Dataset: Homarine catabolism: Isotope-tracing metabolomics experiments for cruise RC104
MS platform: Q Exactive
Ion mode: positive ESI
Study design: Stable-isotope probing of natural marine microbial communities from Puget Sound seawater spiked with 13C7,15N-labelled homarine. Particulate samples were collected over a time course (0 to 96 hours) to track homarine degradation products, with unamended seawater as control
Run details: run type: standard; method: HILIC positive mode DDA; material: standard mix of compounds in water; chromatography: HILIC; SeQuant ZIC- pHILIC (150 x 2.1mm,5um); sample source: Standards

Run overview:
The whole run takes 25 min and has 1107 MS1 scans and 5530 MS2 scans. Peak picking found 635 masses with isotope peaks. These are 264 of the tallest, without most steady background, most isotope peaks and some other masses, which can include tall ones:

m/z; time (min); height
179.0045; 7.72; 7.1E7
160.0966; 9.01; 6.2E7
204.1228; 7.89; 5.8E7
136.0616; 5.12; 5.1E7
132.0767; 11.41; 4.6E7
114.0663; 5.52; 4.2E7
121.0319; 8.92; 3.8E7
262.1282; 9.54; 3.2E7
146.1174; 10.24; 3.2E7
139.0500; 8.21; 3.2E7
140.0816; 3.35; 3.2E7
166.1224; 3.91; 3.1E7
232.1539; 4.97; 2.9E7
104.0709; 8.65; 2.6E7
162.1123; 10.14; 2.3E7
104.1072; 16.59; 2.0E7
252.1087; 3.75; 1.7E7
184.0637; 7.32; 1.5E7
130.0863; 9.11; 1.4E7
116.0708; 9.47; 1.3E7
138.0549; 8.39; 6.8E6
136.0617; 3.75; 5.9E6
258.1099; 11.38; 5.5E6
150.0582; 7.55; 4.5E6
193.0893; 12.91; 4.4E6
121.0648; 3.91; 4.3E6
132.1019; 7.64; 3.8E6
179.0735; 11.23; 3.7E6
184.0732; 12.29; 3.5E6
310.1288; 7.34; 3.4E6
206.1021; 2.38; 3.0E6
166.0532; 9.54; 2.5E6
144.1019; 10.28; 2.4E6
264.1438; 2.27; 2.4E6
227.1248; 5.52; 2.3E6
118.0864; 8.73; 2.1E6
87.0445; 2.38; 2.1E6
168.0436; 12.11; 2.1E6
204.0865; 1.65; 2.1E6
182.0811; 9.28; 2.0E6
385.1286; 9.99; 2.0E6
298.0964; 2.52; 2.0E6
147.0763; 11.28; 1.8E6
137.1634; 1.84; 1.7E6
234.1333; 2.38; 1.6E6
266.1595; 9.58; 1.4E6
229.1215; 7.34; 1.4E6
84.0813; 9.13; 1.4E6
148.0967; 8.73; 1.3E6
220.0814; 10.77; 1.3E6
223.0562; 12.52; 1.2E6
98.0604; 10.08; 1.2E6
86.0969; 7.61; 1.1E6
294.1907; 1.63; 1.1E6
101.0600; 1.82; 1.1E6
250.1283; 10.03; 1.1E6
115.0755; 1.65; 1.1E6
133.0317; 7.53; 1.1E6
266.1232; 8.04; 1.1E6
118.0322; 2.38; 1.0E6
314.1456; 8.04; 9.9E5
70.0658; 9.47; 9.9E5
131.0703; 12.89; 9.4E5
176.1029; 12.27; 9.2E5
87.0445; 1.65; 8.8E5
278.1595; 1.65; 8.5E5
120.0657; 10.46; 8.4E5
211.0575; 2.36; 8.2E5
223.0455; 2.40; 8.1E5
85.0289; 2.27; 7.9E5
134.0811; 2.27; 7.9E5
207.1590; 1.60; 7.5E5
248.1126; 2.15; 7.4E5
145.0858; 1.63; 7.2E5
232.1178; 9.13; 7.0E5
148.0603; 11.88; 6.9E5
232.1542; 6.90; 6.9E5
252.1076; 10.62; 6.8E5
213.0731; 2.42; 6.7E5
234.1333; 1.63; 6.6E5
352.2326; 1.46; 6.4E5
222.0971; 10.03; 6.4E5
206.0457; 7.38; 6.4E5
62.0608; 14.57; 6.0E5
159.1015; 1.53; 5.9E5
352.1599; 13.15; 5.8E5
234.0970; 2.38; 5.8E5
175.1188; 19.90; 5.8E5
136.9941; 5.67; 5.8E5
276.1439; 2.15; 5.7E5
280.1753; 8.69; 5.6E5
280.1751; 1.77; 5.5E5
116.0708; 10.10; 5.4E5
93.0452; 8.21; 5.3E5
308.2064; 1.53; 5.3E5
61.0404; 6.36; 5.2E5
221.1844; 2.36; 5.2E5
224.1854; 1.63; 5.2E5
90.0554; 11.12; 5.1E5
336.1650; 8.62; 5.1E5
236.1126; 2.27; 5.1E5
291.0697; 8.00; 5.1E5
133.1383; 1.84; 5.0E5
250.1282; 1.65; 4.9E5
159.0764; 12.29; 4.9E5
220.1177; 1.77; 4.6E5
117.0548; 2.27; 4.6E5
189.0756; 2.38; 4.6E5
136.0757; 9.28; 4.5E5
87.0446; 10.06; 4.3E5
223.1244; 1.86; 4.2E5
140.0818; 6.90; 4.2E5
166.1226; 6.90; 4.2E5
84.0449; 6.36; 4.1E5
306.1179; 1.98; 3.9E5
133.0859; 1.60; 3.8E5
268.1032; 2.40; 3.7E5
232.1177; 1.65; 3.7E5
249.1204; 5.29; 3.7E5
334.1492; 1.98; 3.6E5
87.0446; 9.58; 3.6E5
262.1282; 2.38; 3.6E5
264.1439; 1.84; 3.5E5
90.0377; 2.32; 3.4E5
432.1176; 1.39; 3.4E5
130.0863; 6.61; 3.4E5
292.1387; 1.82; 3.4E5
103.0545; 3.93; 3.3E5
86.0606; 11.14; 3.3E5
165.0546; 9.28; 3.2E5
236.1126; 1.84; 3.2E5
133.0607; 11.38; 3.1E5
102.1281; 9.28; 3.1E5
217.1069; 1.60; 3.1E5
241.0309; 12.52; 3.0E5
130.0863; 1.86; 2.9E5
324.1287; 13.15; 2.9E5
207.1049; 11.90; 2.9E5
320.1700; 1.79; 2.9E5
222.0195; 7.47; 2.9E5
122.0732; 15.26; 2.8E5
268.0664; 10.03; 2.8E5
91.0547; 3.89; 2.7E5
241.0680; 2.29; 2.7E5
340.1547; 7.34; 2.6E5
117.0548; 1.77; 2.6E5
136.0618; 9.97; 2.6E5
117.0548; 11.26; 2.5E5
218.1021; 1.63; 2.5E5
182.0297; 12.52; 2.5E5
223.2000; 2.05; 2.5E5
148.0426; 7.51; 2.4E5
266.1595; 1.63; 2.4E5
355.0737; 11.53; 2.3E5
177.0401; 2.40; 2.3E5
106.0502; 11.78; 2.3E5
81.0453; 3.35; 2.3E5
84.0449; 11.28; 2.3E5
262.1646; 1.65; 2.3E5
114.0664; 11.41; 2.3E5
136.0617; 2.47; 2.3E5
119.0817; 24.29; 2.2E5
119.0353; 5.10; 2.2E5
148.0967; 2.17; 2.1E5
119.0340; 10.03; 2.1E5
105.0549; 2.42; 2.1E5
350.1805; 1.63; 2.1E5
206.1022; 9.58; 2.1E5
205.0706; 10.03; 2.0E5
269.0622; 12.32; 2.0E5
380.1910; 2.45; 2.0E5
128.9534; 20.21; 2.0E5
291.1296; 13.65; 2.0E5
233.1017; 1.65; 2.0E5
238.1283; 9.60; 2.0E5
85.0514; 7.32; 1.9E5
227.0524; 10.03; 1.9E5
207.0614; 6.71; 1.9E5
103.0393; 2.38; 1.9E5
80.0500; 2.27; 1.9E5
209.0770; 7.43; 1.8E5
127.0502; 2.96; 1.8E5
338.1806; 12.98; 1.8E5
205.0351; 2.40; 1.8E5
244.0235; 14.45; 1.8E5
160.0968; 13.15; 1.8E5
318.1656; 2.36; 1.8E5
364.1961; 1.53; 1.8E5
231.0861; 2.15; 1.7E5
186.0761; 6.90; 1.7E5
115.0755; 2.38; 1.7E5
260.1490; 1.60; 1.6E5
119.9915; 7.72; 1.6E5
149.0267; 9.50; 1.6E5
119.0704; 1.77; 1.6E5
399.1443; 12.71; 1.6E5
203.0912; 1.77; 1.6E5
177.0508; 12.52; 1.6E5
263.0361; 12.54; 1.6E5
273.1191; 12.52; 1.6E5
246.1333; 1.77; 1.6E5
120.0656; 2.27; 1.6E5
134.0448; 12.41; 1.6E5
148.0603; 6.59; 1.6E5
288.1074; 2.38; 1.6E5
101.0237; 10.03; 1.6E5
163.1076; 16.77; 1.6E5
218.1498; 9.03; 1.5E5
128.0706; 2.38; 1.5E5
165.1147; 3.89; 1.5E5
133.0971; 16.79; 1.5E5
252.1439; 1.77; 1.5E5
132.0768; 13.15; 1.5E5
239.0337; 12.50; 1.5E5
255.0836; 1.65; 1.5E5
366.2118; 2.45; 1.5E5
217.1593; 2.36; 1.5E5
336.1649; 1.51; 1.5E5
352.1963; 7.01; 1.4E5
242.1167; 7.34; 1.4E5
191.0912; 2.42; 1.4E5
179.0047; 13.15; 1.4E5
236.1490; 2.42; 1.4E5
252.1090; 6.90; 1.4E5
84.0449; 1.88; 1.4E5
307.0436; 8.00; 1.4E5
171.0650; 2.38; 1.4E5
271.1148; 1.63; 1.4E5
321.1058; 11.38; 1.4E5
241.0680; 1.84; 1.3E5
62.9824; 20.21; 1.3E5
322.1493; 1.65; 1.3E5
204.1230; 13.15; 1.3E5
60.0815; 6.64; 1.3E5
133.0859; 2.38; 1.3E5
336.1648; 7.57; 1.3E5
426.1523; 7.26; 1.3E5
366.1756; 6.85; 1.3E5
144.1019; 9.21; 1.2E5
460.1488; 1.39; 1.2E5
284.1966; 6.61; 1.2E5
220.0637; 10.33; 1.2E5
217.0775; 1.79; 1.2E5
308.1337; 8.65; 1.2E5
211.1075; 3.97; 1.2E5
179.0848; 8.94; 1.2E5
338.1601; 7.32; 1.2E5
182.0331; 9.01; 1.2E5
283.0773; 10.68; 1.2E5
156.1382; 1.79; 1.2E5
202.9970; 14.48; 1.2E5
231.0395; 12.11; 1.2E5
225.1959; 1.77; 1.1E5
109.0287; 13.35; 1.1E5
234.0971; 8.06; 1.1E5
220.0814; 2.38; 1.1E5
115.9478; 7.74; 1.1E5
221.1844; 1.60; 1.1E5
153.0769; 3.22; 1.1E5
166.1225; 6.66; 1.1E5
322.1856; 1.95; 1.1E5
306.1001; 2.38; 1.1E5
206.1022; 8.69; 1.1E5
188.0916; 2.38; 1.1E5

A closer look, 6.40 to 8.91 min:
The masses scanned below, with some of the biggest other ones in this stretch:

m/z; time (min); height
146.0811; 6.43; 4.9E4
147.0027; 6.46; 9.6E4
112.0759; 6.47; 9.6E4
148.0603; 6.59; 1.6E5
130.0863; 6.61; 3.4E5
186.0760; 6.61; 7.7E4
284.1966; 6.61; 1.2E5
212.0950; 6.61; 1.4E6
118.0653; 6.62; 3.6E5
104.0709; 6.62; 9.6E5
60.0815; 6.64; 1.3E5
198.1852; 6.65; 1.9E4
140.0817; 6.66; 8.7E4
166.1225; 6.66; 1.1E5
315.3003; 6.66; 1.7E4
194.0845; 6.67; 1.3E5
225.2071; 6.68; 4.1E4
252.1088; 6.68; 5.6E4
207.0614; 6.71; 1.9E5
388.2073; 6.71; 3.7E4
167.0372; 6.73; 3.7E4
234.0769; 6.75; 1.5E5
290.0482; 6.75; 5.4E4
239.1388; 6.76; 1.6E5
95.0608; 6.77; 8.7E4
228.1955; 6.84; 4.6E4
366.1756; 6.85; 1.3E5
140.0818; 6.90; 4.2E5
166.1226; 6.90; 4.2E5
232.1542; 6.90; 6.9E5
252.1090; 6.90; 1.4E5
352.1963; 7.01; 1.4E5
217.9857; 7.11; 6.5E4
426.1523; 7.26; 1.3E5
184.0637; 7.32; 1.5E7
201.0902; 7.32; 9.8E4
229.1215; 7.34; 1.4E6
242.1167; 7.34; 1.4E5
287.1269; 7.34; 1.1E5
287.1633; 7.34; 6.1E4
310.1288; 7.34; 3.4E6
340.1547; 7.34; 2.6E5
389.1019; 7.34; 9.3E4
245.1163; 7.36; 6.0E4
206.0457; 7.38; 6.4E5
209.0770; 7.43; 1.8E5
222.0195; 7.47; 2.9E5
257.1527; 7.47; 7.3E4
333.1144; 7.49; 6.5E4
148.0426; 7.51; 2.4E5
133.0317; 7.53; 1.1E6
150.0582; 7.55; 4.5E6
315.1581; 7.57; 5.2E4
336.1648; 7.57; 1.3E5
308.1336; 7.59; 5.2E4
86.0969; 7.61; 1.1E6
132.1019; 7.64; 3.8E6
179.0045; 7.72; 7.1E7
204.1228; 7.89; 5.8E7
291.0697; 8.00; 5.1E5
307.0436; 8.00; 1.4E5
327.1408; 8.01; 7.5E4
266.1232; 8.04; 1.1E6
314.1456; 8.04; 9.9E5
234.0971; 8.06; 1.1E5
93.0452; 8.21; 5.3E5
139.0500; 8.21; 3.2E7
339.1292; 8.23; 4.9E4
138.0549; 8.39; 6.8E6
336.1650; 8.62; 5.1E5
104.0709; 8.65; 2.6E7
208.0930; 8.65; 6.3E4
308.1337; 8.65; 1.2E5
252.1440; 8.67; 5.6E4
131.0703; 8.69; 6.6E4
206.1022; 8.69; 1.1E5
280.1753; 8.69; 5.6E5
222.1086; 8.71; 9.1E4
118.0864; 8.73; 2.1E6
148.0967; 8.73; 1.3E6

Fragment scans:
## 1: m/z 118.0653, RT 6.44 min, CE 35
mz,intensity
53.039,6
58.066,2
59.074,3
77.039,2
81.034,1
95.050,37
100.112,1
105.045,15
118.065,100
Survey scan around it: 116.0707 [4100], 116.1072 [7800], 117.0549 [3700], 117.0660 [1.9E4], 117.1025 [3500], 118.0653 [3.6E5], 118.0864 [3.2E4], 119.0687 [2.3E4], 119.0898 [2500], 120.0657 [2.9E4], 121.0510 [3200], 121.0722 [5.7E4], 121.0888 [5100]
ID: Tentative composition C8H8N+.

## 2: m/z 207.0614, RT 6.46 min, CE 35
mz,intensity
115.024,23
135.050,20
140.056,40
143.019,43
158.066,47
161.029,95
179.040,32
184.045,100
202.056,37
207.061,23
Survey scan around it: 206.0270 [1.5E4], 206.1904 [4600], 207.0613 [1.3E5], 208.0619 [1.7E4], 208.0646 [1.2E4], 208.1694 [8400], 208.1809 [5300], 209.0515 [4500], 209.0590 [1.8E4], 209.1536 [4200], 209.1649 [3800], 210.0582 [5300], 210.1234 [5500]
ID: Likely magnesium adduct ion: MgC8H11N2O3+.

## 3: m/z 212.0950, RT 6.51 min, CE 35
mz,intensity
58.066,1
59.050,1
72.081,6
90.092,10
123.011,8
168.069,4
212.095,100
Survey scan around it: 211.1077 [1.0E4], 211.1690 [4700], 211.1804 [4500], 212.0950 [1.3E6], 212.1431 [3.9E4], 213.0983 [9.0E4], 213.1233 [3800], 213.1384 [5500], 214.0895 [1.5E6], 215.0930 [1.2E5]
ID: Composition C7H18NO4S+; not identified further. Class: Organic sulfonic acids and derivatives.
Fragment ions: 58.066: C3H8N+; 59.050: C3H7O+; 72.081: C4H10N+; 90.092: C4H12NO+; 123.011: C3H7O3S+; 168.069: C5H14NO3S+; 212.095: precursor

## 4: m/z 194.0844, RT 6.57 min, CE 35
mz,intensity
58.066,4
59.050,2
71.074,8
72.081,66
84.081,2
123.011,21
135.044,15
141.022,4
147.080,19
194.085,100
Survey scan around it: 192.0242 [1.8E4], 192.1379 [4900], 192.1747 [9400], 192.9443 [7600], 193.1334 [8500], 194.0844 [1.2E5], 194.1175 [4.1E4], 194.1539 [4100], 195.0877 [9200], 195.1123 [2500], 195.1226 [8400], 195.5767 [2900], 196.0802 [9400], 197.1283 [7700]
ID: Tentative composition C7H16NO3S+.
Fragment ions: 58.066: C3H8N+; 72.081: C4H10N+; 123.011: C3H7O3S+; 194.085: precursor

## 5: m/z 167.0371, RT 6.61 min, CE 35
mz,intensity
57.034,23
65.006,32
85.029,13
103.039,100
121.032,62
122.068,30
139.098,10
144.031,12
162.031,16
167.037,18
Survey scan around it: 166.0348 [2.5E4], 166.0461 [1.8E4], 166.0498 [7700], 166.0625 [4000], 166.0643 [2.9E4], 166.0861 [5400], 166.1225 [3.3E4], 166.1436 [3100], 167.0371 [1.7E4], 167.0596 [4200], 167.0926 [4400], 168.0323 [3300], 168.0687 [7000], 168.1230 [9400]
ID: Tentative composition C5H11O4S+. This spectrum alone may not be enough to confirm it.
Possible structures for C5H10O4S [M+H]+ (probability): 2-hydroxy-4-methylsulfinylbutanoic acid, CS(=O)CCC(O)C(=O)O: 0.24; not listed: 0.76
Fragment ions: 57.034: C3H5O+; 65.006: CH5OS+; 85.029: C4H5O2+; 103.039: C4H7O3+; 121.032: C4H9O2S+; 167.037: precursor

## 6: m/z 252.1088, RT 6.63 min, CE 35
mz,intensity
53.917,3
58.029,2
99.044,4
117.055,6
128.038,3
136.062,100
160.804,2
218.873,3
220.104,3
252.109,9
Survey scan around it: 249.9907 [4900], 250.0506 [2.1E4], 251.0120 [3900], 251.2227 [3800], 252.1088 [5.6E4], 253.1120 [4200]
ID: Tentatively Deoxyadenosine, Nc1ncnc2c1ncn2C1CC(O)C(CO)O1 (C10H13N5O3, [M+H]+).
Possible structures for C10H13N5O3 [M+H]+ (probability): Deoxyadenosine, Nc1ncnc2c1ncn2C1CC(O)C(CO)O1: 0.55; 5'-deoxyadenosine, CC1OC(n2cnc3c(N)ncnc32)C(O)C1O: 0.05; not listed: 0.40
Fragment ions: 99.044: C5H7O2+; 117.055: C5H9O3+; 136.062: C5H6N5+; 252.109: precursor

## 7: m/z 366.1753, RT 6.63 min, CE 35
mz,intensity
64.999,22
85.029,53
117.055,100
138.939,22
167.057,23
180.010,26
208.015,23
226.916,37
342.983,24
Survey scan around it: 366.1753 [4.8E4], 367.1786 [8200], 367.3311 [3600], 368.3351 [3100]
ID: By mass alone: 167.057 C6H7N4O2+, 117.055 C5H9O3+, 85.029 C4H5O2+. No confident formula. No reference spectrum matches.

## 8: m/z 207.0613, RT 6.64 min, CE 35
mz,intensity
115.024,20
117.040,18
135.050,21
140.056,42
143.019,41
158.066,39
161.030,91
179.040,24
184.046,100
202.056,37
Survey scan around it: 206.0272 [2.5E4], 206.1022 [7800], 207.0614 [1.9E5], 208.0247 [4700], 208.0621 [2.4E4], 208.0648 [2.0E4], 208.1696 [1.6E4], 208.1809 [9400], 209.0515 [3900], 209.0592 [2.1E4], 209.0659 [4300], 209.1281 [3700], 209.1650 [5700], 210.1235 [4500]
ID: Likely magnesium adduct ion: MgC8H11N2O3+.

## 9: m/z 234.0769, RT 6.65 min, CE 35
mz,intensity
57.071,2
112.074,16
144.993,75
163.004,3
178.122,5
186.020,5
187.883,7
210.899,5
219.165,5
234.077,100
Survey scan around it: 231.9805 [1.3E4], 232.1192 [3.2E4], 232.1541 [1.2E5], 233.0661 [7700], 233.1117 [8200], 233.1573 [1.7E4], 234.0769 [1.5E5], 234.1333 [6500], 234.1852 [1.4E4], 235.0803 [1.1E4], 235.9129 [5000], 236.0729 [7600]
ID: Tentatively C[N+](C)(CCO)CCCS(=O)(=O)[O-] (C7H17NO4S, [M+Na]+). Class: Organic sulfonic acids and derivatives.
Possible structures for C7H17NO4S [M+Na]+ (probability): C[N+](C)(CCO)CCCS(=O)(=O)[O-]: 0.54; not listed: 0.46
Fragment ions: 112.074: C4H11NNaO+; 144.993: C3H6NaO3S+; 234.077: precursor

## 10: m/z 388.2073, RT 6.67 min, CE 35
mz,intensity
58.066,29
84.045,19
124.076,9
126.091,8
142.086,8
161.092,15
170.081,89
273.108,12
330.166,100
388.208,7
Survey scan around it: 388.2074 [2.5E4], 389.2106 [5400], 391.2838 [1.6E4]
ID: By mass alone: 170.081 C8H12NO3+, 161.092 C6H13N2O3+, 142.086 C7H12NO2+, 126.091 C7H12NO+, 124.076 C7H10NO+, 84.045 C4H6NO+. Possible markers: 84.045 (glutamate or glutamine fragment). No confident formula. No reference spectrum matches.

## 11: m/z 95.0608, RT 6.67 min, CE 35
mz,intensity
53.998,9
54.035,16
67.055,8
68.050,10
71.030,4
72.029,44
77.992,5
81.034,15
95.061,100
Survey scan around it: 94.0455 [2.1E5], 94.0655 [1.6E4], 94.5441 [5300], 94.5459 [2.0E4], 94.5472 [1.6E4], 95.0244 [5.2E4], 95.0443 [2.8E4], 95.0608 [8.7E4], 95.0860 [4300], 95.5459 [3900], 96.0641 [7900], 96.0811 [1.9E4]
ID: By mass alone: 68.050 C4H6N+. No confident formula. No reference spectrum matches. The spectrum may be mixed.

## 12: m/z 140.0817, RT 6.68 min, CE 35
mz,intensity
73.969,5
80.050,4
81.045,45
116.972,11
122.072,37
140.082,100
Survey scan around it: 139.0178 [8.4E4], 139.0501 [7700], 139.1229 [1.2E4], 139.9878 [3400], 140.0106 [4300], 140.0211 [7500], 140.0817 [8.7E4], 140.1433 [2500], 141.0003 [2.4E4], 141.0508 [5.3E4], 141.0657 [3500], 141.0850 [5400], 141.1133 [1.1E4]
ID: Likely 4-Amino-5-hydroxymethyl-2-methylpyrimidine, Cc1ncc(CO)c(=N)[nH]1 (C6H9N3O, [M+H]+). Class: Diazines.
Possible structures for C6H9N3O [M+H]+ (probability): 4-Amino-5-hydroxymethyl-2-methylpyrimidine, Cc1ncc(CO)c(=N)[nH]1: 0.79; not listed: 0.21
Fragment ions: 80.050: C5H6N+; 81.045: C4H5N2+; 122.072: C6H8N3+; 140.082: precursor

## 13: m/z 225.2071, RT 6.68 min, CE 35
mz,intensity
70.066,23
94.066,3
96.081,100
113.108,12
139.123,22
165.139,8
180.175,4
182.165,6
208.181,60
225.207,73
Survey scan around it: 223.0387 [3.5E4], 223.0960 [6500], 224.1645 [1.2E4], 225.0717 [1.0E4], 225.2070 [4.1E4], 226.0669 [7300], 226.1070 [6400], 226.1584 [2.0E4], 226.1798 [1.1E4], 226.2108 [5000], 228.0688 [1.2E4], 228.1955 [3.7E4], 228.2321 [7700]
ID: Ion C12H25N4+, likely [M+H]+ of C12H24N4; structure open.
Possible structures for C12H24N4 [M+H]+ (probability): CC1CC2NC(C)NC3NC(C)CC(N1)C23: 0.14; 5,12-dimethyl-1,4,8,11-tetrazacyclotetradeca-4,11-diene, CC1=NCCNCCC(C)=NCCNCC1: 0.10; CC1CC2NC(C)CC3NC(C)CC(N1)N32: 0.04; not listed: 0.72
Fragment ions: 70.066: C4H8N+; 96.081: C6H10N+; 113.108: C6H13N2+; 139.123: C8H15N2+; 165.139: C10H17N2+; 182.165: C10H20N3+; 208.181: C12H22N3+; 225.207: precursor

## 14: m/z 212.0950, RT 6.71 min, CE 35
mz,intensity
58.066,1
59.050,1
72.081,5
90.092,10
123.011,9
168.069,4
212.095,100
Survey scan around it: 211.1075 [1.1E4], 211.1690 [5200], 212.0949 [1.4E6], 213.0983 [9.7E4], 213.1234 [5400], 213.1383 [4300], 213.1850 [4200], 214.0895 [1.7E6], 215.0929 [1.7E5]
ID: Composition C7H18NO4S+; not identified further. Class: Organic sulfonic acids and derivatives.
Fragment ions: 58.066: C3H8N+; 59.050: C3H7O+; 72.081: C4H10N+; 90.092: C4H12NO+; 123.011: C3H7O3S+; 168.069: C5H14NO3S+; 212.095: precursor

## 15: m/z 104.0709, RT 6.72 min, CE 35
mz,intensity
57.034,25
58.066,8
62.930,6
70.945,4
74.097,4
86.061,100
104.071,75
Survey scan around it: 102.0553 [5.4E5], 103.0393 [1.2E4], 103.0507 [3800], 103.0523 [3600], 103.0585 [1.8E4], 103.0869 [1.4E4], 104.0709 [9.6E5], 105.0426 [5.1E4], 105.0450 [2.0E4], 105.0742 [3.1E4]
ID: Likely 3-aminoisobutanoic acid, CC(CN)C(=O)O (C4H9NO2, [M+H]+).
Possible structures for C4H9NO2 [M+H]+ (probability): 3-aminoisobutanoic acid, CC(CN)C(=O)O: 0.80; not listed: 0.20
Fragment ions: 57.034: C3H5O+; 58.066: C3H8N+; 86.061: C4H8NO+; 104.071: precursor

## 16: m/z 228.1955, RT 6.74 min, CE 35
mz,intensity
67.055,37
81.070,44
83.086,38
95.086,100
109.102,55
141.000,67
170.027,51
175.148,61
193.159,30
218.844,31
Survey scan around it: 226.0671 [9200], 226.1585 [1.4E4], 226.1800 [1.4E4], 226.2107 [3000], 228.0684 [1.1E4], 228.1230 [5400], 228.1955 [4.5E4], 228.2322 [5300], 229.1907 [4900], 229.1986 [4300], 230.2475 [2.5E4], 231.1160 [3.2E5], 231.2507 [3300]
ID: Composition C13H26NO2+; not identified further.
Fragment ions: 67.055: C5H7+; 81.070: C6H9+; 83.086: C6H11+; 95.086: C7H11+; 109.102: C8H13+; 175.148: C13H19+; 193.159: C13H21O+

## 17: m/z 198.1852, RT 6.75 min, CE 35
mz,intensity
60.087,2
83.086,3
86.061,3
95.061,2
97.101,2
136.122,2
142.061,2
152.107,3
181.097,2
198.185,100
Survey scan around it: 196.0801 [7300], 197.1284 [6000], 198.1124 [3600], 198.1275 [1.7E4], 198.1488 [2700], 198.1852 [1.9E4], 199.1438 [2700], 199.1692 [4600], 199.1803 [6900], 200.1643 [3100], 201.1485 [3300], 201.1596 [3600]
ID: Tentative composition C12H24NO+. The spectrum may be mixed.

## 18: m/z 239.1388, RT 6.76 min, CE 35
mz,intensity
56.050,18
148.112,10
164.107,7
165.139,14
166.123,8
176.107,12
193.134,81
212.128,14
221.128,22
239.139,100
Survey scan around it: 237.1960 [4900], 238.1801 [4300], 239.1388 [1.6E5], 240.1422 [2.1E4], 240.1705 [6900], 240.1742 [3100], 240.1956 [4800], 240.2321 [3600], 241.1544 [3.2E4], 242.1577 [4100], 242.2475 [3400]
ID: Composition C12H19N2O3+; not identified further. Class: Carboxylic acids and derivatives.
Fragment ions: 56.050: C3H6N+; 148.112: C10H14N+; 164.107: C10H14NO+; 165.139: C10H17N2+; 166.123: C10H16NO+; 176.107: C11H14NO+; 193.134: C11H17N2O+; 212.128: C11H18NO3+; 221.128: C12H17N2O2+; 239.139: precursor

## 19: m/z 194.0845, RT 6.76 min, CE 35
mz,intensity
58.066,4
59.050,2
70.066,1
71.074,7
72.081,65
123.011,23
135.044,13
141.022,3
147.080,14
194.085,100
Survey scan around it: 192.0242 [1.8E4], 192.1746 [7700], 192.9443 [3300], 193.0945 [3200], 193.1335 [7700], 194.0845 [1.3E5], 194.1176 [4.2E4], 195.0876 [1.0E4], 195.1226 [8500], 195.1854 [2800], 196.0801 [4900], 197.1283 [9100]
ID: Tentative composition C7H16NO3S+.
Fragment ions: 58.066: C3H8N+; 72.081: C4H10N+; 123.011: C3H7O3S+; 194.085: precursor

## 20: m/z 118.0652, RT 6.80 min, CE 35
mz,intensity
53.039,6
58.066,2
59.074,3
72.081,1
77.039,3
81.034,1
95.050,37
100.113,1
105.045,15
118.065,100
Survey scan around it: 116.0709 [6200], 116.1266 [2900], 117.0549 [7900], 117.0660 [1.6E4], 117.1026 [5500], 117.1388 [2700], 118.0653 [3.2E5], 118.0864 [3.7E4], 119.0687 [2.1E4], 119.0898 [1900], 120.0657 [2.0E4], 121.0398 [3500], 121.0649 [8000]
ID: Tentative composition C8H8N+.

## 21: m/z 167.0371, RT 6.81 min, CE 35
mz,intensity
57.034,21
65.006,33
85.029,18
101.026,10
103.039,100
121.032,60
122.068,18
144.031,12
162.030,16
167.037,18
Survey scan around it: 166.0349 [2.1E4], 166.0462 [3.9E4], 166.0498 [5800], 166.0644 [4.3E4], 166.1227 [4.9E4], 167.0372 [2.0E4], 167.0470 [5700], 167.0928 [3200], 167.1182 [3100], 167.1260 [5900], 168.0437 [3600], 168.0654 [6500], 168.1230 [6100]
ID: Composition C5H11O4S+; not identified further. Another ion of the same compound would help confirm this.
Fragment ions: 57.034: C3H5O+; 65.006: CH5OS+; 85.029: C4H5O2+; 103.039: C4H7O3+; 121.032: C4H9O2S+; 167.037: precursor

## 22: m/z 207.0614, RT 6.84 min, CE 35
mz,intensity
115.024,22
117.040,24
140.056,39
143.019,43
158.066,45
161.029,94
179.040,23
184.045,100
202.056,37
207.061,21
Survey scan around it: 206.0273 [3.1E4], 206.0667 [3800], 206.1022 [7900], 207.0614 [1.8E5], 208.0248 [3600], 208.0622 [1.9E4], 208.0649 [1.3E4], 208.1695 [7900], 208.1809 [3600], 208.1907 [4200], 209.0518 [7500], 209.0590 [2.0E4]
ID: Likely magnesium adduct ion: MgC8H11N2O3+.

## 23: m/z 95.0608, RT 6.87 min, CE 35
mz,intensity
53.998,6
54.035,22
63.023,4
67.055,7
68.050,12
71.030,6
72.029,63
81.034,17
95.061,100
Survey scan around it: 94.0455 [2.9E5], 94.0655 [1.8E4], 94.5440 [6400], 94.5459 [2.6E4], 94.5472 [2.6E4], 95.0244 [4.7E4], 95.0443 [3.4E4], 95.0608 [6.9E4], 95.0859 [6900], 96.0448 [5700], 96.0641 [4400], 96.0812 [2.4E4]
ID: By mass alone: 68.050 C4H6N+, 63.023 C5H3+. No confident formula. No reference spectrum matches. The spectrum may be mixed.

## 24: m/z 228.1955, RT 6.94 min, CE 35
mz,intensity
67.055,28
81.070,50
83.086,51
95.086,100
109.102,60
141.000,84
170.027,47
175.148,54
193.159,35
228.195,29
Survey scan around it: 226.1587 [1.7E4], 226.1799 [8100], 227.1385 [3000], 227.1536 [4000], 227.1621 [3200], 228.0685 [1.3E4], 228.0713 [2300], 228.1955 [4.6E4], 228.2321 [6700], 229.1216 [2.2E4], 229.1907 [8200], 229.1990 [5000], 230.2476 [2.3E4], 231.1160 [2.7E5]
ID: Composition C13H26NO2+; not identified further.
Fragment ions: 67.055: C5H7+; 81.070: C6H9+; 83.086: C6H11+; 95.086: C7H11+; 109.102: C8H13+; 175.148: C13H19+; 193.159: C13H21O+; 228.195: precursor

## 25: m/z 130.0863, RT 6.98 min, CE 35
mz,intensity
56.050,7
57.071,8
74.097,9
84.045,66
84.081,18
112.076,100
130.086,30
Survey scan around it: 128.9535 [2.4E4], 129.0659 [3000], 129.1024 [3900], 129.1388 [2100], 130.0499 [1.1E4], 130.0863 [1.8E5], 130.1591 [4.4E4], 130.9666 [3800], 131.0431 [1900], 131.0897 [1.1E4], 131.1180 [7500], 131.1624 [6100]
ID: Ion C6H12NO2+, likely [M+H]+ of C6H11NO2; structure open.
Fragment ions: 56.050: C3H6N+; 57.071: C4H9+; 74.097: C4H12N+; 84.045: C4H6NO+; 84.081: C5H10N+; 112.076: C6H10NO+; 130.086: precursor

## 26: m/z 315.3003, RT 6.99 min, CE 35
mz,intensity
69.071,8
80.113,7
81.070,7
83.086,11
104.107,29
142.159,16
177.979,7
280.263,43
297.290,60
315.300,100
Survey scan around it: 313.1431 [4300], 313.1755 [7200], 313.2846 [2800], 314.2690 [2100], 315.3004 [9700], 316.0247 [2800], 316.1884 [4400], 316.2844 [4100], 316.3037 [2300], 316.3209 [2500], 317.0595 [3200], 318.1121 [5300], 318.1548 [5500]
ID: Composition C18H39N2O2+; not identified further.
Fragment ions: 69.071: C5H9+; 81.070: C6H9+; 83.086: C6H11+; 104.107: C5H14NO+; 142.159: C9H20N+; 297.290: C18H37N2O+; 315.300: precursor

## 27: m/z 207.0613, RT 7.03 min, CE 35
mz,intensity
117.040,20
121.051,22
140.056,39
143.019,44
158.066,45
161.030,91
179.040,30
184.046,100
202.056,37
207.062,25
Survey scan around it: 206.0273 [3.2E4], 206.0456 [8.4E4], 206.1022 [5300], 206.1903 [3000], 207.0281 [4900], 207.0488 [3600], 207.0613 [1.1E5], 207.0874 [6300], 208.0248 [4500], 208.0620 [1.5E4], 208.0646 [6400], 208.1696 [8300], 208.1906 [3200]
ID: Likely magnesium adduct ion: MgC8H11N2O3+.

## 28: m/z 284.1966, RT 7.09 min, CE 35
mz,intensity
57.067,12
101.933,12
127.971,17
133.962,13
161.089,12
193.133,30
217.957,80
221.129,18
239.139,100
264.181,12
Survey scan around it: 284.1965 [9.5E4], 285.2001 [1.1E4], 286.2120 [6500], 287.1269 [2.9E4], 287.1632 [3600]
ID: Composition C14H26N3O3+; not identified further. This scan alone may not settle the call.

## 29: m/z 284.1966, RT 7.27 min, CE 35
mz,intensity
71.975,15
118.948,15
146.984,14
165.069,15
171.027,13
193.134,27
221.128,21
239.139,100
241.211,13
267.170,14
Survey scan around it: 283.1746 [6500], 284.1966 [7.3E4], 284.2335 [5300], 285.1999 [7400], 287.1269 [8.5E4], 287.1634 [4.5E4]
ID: Neutral losses: NH3 to 267.170, C2H7N to 239.139, C3H9NO2 to 193.134. No confident formula. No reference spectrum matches.

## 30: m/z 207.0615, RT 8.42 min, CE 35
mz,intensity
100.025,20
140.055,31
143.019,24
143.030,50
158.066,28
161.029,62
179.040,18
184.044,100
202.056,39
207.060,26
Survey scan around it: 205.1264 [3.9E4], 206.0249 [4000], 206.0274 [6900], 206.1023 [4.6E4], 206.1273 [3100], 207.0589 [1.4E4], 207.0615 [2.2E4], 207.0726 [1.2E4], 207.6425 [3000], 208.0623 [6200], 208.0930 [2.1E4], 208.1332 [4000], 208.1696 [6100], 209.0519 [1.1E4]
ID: Likely magnesium adduct ion: MgC8H11N2O3+. The spectrum may be mixed.

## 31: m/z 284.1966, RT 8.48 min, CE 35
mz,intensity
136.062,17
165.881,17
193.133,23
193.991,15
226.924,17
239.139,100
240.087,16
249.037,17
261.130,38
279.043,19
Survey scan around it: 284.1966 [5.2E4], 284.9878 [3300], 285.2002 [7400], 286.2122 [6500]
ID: Tentative composition C14H26N3O3+. This scan alone may not settle the call.

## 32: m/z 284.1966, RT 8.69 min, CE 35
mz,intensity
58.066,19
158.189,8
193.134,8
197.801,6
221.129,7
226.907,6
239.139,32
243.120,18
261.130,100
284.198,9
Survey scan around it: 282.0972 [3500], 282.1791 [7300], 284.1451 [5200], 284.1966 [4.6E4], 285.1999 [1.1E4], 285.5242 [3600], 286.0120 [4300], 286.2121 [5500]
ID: Tentative composition C14H26N3O3+. This scan alone may not settle the call. Much of the strong signal is not assigned to this ion.

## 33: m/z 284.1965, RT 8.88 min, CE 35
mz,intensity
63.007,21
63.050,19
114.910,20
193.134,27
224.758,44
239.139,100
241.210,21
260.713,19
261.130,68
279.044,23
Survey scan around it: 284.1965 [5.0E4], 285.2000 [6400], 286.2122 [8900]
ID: Neutral losses: C2H7N to 239.139, C3H9NO2 to 193.134. No confident formula. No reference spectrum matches.

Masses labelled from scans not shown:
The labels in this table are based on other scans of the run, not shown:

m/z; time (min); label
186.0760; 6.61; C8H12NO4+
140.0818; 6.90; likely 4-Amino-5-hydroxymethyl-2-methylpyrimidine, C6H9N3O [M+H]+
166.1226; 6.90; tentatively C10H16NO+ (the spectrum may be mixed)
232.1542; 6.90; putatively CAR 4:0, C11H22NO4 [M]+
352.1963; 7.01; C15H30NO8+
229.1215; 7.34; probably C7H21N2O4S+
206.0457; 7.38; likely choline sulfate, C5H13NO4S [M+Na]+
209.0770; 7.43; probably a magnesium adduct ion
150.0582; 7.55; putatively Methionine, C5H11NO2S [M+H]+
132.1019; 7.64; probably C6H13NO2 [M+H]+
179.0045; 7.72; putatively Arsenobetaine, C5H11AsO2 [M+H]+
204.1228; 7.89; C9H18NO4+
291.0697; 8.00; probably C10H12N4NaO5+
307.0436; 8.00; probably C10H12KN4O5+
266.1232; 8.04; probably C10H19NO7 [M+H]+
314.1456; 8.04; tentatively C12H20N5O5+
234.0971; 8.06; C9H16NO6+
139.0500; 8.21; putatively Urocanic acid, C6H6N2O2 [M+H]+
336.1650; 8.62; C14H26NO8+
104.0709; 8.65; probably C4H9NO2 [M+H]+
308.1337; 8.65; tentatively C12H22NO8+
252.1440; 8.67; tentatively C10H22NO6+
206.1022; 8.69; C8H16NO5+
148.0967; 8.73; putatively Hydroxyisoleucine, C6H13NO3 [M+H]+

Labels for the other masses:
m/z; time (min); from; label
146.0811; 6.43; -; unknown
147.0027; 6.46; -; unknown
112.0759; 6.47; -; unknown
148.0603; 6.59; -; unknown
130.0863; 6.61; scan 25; probably C6H11NO2 [M+H]+
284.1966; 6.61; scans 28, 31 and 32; probably C14H26N3O3+
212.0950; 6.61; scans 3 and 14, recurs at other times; C7H18NO4S+ (perhaps background, or a peak's tail)
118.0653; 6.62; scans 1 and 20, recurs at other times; tentatively C8H8N+ (perhaps background, or a peak's tail)
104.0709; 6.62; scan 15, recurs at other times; likely 3-aminoisobutanoic acid, C4H9NO2 [M+H]+ (perhaps background, or a peak's tail)
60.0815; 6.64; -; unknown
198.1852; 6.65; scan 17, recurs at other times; tentatively C12H24NO+ (the spectrum may be mixed) (perhaps background, or a peak's tail)
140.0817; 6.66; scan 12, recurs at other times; likely 4-Amino-5-hydroxymethyl-2-methylpyrimidine, C6H9N3O [M+H]+ (perhaps background, or a peak's tail)
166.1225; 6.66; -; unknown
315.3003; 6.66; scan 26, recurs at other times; C18H39N2O2+ (perhaps background, or a peak's tail)
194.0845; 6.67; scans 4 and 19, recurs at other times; tentatively C7H16NO3S+ (perhaps background, or a peak's tail)
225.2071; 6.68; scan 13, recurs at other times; probably C12H24N4 [M+H]+ (perhaps background, or a peak's tail)
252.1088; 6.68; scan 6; tentatively Deoxyadenosine, C10H13N5O3 [M+H]+
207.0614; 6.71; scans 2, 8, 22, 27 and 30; probably a magnesium adduct ion
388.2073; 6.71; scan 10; unknown
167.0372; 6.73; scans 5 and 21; tentatively C5H11O4S+
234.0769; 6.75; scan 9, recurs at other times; tentatively C[N+](C)(CCO)CCCS(=O)(=O)[O-], C7H17NO4S [M+Na]+, usually a lab contaminant (perhaps background, or a peak's tail)
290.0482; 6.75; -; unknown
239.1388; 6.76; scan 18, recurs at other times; C12H19N2O3+ (perhaps background, or a peak's tail)
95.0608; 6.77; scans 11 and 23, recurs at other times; unknown (perhaps background, or a peak's tail)
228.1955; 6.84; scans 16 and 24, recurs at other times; C13H26NO2+ (perhaps background, or a peak's tail)
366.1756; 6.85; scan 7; unknown
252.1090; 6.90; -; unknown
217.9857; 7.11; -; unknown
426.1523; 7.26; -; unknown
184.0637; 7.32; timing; probably [M+H]+ of the molecule that gives 206.0457 (likely choline sulfate)
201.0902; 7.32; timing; probably [M+NH4]+ of the molecule that gives 206.0457 (likely choline sulfate)
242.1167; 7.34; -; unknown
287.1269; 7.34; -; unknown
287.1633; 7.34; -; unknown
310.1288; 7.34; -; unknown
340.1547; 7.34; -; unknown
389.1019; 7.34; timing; probably [2M+Na]+ of the molecule that gives 206.0457 (likely choline sulfate)
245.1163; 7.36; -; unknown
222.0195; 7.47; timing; probably [M+K]+ of the molecule that gives 206.0457 (likely choline sulfate)
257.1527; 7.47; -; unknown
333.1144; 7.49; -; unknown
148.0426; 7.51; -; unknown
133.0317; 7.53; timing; probably [M+H-NH3]+ of the molecule that gives 150.0582 (putatively Methionine)
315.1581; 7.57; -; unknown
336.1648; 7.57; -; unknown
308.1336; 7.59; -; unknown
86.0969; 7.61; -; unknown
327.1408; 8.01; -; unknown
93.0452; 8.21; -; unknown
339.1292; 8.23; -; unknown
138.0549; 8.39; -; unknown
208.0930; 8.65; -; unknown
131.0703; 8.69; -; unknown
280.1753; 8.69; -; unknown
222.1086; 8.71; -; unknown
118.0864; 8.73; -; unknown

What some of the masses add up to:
- At 7.38 min, 5 masses probably come from one molecule, likely choline sulfate (C5H13NO4S): 206.0457 [M+Na]+, 184.0637 [M+H]+, 201.0902 [M+NH4]+, 222.0195 [M+K]+ and 389.1019 [2M+Na]+.
- At 7.55 min, 2 masses probably come from one molecule, putatively Methionine (C5H11NO2S): 150.0582 [M+H]+ and 133.0317 [M+H-NH3]+.